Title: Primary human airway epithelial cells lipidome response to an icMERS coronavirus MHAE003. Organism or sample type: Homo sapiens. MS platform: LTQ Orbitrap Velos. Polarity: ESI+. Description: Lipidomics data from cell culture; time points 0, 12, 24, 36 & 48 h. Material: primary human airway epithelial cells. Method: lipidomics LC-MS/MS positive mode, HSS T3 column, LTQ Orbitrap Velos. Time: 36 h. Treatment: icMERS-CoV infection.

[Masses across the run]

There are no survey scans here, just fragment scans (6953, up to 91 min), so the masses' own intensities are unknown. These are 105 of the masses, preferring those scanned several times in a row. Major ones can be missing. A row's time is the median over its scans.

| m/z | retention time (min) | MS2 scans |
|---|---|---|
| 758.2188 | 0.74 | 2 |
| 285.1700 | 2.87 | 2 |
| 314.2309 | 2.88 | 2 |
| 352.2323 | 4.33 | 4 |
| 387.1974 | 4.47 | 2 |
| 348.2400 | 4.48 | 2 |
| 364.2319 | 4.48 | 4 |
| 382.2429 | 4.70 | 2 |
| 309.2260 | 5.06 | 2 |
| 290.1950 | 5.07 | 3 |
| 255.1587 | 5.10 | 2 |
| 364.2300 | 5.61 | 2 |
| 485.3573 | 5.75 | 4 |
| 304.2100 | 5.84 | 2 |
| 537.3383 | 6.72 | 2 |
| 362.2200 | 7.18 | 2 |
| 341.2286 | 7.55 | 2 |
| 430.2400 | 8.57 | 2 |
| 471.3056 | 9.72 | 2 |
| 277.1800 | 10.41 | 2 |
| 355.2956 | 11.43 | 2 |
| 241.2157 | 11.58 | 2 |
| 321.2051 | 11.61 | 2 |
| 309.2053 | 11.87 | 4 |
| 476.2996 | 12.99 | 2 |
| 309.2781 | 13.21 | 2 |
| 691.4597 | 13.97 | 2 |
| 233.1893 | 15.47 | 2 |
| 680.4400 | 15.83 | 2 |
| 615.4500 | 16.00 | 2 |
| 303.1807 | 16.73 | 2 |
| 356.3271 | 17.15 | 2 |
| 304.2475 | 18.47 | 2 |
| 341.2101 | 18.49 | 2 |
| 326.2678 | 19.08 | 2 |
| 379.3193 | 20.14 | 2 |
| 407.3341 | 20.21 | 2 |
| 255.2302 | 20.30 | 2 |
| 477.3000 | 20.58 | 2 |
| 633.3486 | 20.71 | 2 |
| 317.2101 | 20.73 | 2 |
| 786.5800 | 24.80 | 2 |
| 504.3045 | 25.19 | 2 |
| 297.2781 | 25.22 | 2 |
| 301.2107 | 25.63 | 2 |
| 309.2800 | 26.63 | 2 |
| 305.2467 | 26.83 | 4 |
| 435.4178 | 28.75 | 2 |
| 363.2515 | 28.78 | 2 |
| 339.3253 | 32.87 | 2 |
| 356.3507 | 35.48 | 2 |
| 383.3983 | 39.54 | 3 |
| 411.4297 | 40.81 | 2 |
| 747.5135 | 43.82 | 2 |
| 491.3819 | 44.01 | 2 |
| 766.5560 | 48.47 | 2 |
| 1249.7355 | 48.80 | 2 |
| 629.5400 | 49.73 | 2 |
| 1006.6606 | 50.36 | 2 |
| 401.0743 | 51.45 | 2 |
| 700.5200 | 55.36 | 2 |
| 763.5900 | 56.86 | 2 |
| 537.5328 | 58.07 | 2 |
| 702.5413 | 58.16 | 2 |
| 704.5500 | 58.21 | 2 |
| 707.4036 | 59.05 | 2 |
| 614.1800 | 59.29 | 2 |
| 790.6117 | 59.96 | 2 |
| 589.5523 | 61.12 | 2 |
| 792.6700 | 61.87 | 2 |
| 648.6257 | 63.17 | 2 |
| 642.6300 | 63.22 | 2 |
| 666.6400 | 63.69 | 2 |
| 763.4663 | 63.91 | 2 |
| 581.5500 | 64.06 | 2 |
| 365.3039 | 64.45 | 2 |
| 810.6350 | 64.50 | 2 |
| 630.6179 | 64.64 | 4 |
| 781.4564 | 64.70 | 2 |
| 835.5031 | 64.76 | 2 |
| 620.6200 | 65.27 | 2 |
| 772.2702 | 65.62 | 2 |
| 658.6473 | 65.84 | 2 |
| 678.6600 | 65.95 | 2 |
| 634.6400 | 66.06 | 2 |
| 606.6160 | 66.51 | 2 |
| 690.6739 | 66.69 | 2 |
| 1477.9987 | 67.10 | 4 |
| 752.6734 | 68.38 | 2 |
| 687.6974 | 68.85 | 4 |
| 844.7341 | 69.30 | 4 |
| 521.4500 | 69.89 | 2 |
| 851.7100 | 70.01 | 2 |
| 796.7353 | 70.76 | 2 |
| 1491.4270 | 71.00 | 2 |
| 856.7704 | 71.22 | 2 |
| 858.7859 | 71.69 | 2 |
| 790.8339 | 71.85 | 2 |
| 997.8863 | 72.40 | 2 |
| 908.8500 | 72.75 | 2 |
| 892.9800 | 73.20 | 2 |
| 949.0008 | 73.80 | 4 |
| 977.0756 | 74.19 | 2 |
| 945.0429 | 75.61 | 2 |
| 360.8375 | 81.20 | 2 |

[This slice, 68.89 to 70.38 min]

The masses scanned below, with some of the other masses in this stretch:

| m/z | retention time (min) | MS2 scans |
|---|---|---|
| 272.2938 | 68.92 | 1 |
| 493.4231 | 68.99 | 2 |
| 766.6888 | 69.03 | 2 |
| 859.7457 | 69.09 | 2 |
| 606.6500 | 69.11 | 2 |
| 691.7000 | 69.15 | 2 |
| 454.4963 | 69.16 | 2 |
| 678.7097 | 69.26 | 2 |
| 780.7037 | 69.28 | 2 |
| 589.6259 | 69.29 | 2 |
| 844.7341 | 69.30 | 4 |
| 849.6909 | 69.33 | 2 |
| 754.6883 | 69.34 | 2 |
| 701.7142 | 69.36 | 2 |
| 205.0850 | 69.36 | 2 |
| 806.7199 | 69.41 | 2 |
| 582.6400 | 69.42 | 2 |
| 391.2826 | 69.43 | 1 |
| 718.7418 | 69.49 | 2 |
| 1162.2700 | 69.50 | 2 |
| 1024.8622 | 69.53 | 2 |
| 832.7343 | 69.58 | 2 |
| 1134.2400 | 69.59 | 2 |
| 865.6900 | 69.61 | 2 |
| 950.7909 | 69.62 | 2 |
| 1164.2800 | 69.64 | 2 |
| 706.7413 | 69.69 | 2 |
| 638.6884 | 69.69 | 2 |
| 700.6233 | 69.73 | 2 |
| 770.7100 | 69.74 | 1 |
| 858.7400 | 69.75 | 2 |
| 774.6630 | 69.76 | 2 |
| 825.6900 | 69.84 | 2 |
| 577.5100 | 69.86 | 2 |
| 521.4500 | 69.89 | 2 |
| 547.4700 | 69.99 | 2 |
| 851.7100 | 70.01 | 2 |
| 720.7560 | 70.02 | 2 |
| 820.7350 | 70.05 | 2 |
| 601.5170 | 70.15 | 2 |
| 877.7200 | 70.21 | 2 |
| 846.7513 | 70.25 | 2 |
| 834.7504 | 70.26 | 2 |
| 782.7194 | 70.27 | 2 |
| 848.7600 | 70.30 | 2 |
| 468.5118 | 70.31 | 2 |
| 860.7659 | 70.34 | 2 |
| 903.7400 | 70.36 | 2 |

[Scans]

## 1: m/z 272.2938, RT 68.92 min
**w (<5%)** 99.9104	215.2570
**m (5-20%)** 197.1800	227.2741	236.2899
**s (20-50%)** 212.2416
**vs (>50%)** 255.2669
Composition C17H38NO+; not identified further.
Annotated peaks:
- m/z 255.2669 C17H35O+ (NH3 lost)

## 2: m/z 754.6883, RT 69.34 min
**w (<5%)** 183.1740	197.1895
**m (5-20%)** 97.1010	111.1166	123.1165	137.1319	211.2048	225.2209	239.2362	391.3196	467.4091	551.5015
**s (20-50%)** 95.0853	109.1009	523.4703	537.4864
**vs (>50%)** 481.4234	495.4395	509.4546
[M+NH4]+ of TG 43:0, C46H88O6 (rule-based lipid annotation).
Annotated peaks:
- m/z 551.5015 C35H67O4+
- m/z 537.4864 C34H65O4+
- m/z 523.4703 C33H63O4+
- m/z 509.4546 C32H61O4+
- m/z 495.4395 C31H59O4+
- m/z 481.4234 C30H57O4+
- m/z 467.4091 C29H55O4+
- m/z 391.3196 C25H43O3+
- m/z 239.2362 C16H31O+
- m/z 225.2209 C15H29O+
- m/z 211.2048 C14H27O+
- m/z 197.1895 C13H25O+
- m/z 183.1740 C12H23O+
- m/z 137.1319 C10H17+
- m/z 123.1165 C9H15+
- m/z 111.1166 C8H15+
- m/z 109.1009 C8H13+
- m/z 97.1010 C7H13+
- m/z 95.0853 C7H11+

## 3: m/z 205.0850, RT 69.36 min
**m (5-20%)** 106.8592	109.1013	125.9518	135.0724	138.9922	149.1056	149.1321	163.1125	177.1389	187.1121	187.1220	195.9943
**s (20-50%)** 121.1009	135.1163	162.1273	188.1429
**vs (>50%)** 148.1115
By mass alone: 121.1009 C9H13+, 109.1013 C8H13+. Formula: undetermined. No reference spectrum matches.

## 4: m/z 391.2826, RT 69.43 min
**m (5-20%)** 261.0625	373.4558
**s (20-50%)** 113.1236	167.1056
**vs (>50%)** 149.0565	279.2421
Ion formula probably C24H39O4+. Some main peaks are unassigned, so the spectrum may be mixed.

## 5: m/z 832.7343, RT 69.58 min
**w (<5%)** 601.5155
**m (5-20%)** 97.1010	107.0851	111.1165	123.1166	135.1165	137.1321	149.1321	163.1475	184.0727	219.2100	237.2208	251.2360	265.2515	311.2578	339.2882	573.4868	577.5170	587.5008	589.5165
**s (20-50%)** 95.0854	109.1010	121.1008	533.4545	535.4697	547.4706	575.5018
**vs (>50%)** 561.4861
triacylglycerol; TG 49:3; C52H94O6; [M+NH4]+.
Annotated peaks:
- m/z 601.5155 C39H69O4+
- m/z 589.5165 C38H69O4+
- m/z 587.5008 C38H67O4+
- m/z 577.5170 C37H69O4+
- m/z 575.5018 C37H67O4+
- m/z 573.4868 C37H65O4+
- m/z 561.4861 C36H65O4+
- m/z 547.4706 C35H63O4+
- m/z 535.4697 C34H63O4+
- m/z 533.4545 C34H61O4+
- m/z 339.2882 C21H39O3+
- m/z 311.2578 C19H35O3+
- m/z 265.2515 C18H33O+
- m/z 251.2360 C17H31O+
- m/z 237.2208 C16H29O+
- m/z 219.2100 C16H27+
- m/z 163.1475 C12H19+
- m/z 149.1321 C11H17+
- m/z 137.1321 C10H17+
- m/z 135.1165 C10H15+
- m/z 123.1166 C9H15+
- m/z 121.1008 C9H13+
- m/z 111.1165 C8H15+
- m/z 109.1010 C8H13+
- m/z 107.0851 C8H11+
- m/z 97.1010 C7H13+
- m/z 95.0854 C7H11+

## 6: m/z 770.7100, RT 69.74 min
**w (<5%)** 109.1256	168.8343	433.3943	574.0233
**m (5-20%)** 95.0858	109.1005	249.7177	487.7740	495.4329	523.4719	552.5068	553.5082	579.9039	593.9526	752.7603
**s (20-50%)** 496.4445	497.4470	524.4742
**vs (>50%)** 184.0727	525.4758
By mass alone: 109.1005 C8H13+, 95.0858 C7H11+. Formula: undetermined. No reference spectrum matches.

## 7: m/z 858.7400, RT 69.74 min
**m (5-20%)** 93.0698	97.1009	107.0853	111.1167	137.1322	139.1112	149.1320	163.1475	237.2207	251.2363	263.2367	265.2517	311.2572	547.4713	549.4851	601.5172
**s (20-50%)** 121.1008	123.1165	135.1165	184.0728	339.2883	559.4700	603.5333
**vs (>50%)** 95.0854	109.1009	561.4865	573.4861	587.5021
By mass alone: 163.1475 C12H19+, 149.1320 C11H17+, 137.1322 C10H17+, 135.1165 C10H15+, 123.1165 C9H15+, 121.1008 C9H13+, 111.1167 C8H15+, 109.1009 C8H13+, 107.0853 C8H11+, 97.1009 C7H13+, 95.0854 C7H11+, 93.0698 C7H9+. Formula: undetermined. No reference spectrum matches.

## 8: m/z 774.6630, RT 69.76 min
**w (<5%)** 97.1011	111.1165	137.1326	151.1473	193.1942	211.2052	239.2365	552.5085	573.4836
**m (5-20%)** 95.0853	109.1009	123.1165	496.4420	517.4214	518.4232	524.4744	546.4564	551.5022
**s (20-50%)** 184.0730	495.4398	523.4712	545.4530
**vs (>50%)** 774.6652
By mass alone: 137.1326 C10H17+, 123.1165 C9H15+, 111.1165 C8H15+, 109.1009 C8H13+, 97.1011 C7H13+, 95.0853 C7H11+. Formula: undetermined. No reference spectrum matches.

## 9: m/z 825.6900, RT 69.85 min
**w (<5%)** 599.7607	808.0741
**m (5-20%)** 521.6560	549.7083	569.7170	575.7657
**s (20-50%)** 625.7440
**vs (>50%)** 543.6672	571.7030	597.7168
Composition C51H94NaO6+; not identified further. This scan alone may not settle the call.

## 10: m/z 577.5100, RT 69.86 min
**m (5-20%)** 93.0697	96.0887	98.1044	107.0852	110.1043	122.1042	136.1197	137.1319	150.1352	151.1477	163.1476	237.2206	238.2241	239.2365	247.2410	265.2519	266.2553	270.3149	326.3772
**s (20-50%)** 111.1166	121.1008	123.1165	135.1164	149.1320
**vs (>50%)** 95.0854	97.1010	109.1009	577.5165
By mass alone: 163.1476 C12H19+, 151.1477 C11H19+, 149.1320 C11H17+, 137.1319 C10H17+, 135.1164 C10H15+, 123.1165 C9H15+, 121.1008 C9H13+, 111.1166 C8H15+, 109.1009 C8H13+, 107.0852 C8H11+, 97.1010 C7H13+, 95.0854 C7H11+, 93.0697 C7H9+. Formula: undetermined. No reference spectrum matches.

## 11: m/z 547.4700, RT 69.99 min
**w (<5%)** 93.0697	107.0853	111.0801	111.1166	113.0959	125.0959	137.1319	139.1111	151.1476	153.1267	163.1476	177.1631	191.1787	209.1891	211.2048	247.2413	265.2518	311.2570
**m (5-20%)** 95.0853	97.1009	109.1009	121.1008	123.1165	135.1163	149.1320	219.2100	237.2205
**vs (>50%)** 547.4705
Composition C35H63O4+; not identified further.
Annotated peaks:
- m/z 547.4705 precursor
- m/z 311.2570 C19H35O3+
- m/z 265.2518 C18H33O+
- m/z 247.2413 C18H31+
- m/z 237.2205 C16H29O+
- m/z 219.2100 C16H27+
- m/z 211.2048 C14H27O+
- m/z 209.1891 C14H25O+
- m/z 191.1787 C14H23+
- m/z 177.1631 C13H21+
- m/z 163.1476 C12H19+
- m/z 153.1267 C10H17O+
- m/z 151.1476 C11H19+
- m/z 149.1320 C11H17+
- m/z 139.1111 C9H15O+
- m/z 137.1319 C10H17+
- m/z 135.1163 C10H15+
- m/z 125.0959 C8H13O+
- m/z 123.1165 C9H15+
- m/z 121.1008 C9H13+
- m/z 113.0959 C7H13O+
- m/z 111.1166 C8H15+
- m/z 111.0801 C7H11O+
- m/z 109.1009 C8H13+
- m/z 107.0853 C8H11+
- m/z 97.1009 C7H13+
- m/z 95.0853 C7H11+
- m/z 93.0697 C7H9+

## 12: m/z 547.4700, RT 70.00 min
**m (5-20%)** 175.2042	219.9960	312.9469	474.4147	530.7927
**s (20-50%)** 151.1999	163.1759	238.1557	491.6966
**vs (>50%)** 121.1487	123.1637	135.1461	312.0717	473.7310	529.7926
Composition C35H63O4+; not identified further. This scan alone may not settle the call.

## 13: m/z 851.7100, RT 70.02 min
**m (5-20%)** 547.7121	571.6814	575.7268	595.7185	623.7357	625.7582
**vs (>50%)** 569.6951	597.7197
Composition C53H96NaO6+; not identified further. This scan alone may not settle the call.

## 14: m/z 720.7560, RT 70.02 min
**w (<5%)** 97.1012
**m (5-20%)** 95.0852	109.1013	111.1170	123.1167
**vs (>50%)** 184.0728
By mass alone: 123.1167 C9H15+, 111.1170 C8H15+, 109.1013 C8H13+, 95.0852 C7H11+. Formula: undetermined. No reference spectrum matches.

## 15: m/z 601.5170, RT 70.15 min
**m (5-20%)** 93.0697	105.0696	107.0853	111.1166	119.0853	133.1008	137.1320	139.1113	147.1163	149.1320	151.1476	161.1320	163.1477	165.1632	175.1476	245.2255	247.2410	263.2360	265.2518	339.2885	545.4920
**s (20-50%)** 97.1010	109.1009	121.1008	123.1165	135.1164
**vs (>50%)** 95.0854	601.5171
Ion formula probably C39H69O4+.
Annotated peaks:
- m/z 601.5171 precursor
- m/z 545.4920 C36H65O3+ (C3H4O lost)
- m/z 339.2885 C21H39O3+
- m/z 265.2518 C18H33O+
- m/z 263.2360 C18H31O+
- m/z 247.2410 C18H31+
- m/z 245.2255 C18H29+
- m/z 175.1476 C13H19+
- m/z 165.1632 C12H21+
- m/z 163.1477 C12H19+
- m/z 161.1320 C12H17+
- m/z 151.1476 C11H19+
- m/z 149.1320 C11H17+
- m/z 147.1163 C11H15+
- m/z 139.1113 C9H15O+
- m/z 137.1320 C10H17+
- m/z 135.1164 C10H15+
- m/z 133.1008 C10H13+
- m/z 123.1165 C9H15+
- m/z 121.1008 C9H13+
- m/z 119.0853 C9H11+
- m/z 111.1166 C8H15+
- m/z 109.1009 C8H13+
- m/z 107.0853 C8H11+
- m/z 105.0696 C8H9+
- m/z 97.1010 C7H13+
- m/z 95.0854 C7H11+
- m/z 93.0697 C7H9+

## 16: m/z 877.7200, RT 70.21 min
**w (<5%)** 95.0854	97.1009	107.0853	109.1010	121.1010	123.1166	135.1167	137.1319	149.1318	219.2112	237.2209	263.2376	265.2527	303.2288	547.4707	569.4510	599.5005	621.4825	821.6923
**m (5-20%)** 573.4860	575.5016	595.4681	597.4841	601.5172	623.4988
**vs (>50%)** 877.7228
C55H98NaO6+; most likely C55H98O6 as [M+Na]+. No structure assigned. Class: Glycerolipids.
Annotated peaks:
- m/z 877.7228 precursor
- m/z 623.4988 C39H68NaO4+
- m/z 621.4825 C39H66NaO4+
- m/z 569.4510 C35H62NaO4+
- m/z 303.2288 C18H32NaO2+
- m/z 265.2527 C18H33O+
- m/z 237.2209 C16H29O+
- m/z 219.2112 C16H27+
- m/z 149.1318 C11H17+
- m/z 137.1319 C10H17+
- m/z 135.1167 C10H15+
- m/z 123.1166 C9H15+
- m/z 121.1010 C9H13+
- m/z 109.1010 C8H13+
- m/z 107.0853 C8H11+
- m/z 97.1009 C7H13+
- m/z 95.0854 C7H11+

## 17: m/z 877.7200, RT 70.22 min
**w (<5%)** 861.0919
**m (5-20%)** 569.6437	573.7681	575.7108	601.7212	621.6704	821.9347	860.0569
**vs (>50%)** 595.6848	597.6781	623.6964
Composition C55H98NaO6+; not identified further. This scan alone may not settle the call.

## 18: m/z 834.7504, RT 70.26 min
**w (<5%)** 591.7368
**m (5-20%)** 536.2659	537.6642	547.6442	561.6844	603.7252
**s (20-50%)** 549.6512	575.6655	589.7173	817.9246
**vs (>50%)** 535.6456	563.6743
Ion formula probably C52H100NO6+.

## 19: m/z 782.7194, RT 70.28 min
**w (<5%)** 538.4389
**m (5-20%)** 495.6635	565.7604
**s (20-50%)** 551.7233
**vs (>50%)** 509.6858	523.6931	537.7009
Ion formula probably C48H96NO6+.

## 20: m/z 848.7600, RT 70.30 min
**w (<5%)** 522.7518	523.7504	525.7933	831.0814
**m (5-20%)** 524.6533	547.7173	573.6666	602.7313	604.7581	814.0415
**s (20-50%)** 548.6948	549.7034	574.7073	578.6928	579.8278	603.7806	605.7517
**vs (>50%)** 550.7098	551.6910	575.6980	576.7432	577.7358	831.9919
Ion formula probably C53H100NO6+. What was isolated is the M+2 isotope of that ion.

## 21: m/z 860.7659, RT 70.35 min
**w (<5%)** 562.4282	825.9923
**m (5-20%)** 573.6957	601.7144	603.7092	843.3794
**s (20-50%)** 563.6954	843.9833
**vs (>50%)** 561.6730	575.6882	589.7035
Composition C54H102NO6+; not identified further. This scan alone may not settle the call.

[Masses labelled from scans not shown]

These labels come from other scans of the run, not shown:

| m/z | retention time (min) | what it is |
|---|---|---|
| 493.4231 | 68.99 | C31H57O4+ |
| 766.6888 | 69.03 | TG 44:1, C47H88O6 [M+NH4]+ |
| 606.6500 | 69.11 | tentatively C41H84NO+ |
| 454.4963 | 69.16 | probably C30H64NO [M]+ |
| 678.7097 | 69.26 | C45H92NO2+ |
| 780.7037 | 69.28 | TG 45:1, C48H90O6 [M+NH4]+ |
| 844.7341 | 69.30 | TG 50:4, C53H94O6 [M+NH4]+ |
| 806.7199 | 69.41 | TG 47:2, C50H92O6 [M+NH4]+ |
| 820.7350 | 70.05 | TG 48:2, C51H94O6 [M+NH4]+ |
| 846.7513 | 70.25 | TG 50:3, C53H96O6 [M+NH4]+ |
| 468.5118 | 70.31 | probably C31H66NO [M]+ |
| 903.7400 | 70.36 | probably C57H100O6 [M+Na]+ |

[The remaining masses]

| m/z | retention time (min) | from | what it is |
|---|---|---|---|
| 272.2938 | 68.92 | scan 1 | C17H38NO+ |
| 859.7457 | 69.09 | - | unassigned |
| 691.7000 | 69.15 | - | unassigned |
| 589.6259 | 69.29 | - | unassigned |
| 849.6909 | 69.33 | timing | probably [M+Na]+ of the molecule that gives 844.7341 (TG 50:4) |
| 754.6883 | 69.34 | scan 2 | TG 43:0, C46H88O6 [M+NH4]+ |
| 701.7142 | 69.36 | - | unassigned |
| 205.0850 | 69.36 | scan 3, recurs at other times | unassigned (perhaps background, or a peak's tail) |
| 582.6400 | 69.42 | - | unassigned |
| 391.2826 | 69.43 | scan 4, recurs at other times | tentatively C24H39O4+ (the spectrum may be mixed) (perhaps background, or a peak's tail) |
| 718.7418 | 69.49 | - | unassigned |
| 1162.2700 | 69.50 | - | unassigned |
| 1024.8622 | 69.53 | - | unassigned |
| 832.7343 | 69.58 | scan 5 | TG 49:3, C52H94O6 [M+NH4]+ |
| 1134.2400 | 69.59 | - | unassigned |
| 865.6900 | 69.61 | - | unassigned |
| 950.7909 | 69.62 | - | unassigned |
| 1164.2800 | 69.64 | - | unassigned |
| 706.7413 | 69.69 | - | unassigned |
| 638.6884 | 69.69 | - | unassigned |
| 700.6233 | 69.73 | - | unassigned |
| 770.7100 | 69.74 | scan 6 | unassigned |
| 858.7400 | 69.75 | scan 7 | unassigned |
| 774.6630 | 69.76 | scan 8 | unassigned |
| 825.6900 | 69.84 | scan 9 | probably C51H94NaO6+ |
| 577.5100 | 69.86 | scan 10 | unassigned |
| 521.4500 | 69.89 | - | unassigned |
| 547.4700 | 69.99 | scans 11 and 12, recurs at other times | C35H63O4+ (perhaps background, or a peak's tail) |
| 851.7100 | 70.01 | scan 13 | probably C53H96NaO6+ |
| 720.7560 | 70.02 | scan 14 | unassigned |
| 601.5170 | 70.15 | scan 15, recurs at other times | tentatively C39H69O4+ (perhaps background, or a peak's tail) |
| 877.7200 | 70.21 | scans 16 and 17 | probably C55H98O6 [M+Na]+ |
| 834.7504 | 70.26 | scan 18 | tentatively C52H100NO6+ |
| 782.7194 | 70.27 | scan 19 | tentatively C48H96NO6+ |
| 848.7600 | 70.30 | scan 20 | perhaps an isotope peak of C53H100NO6+ |
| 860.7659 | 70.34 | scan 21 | probably C54H102NO6+ |

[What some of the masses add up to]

- At 69.30 min, 2 masses probably come from one molecule, TG 50:4 (C53H94O6): 844.7341 [M+NH4]+ and 849.6909 [M+Na]+.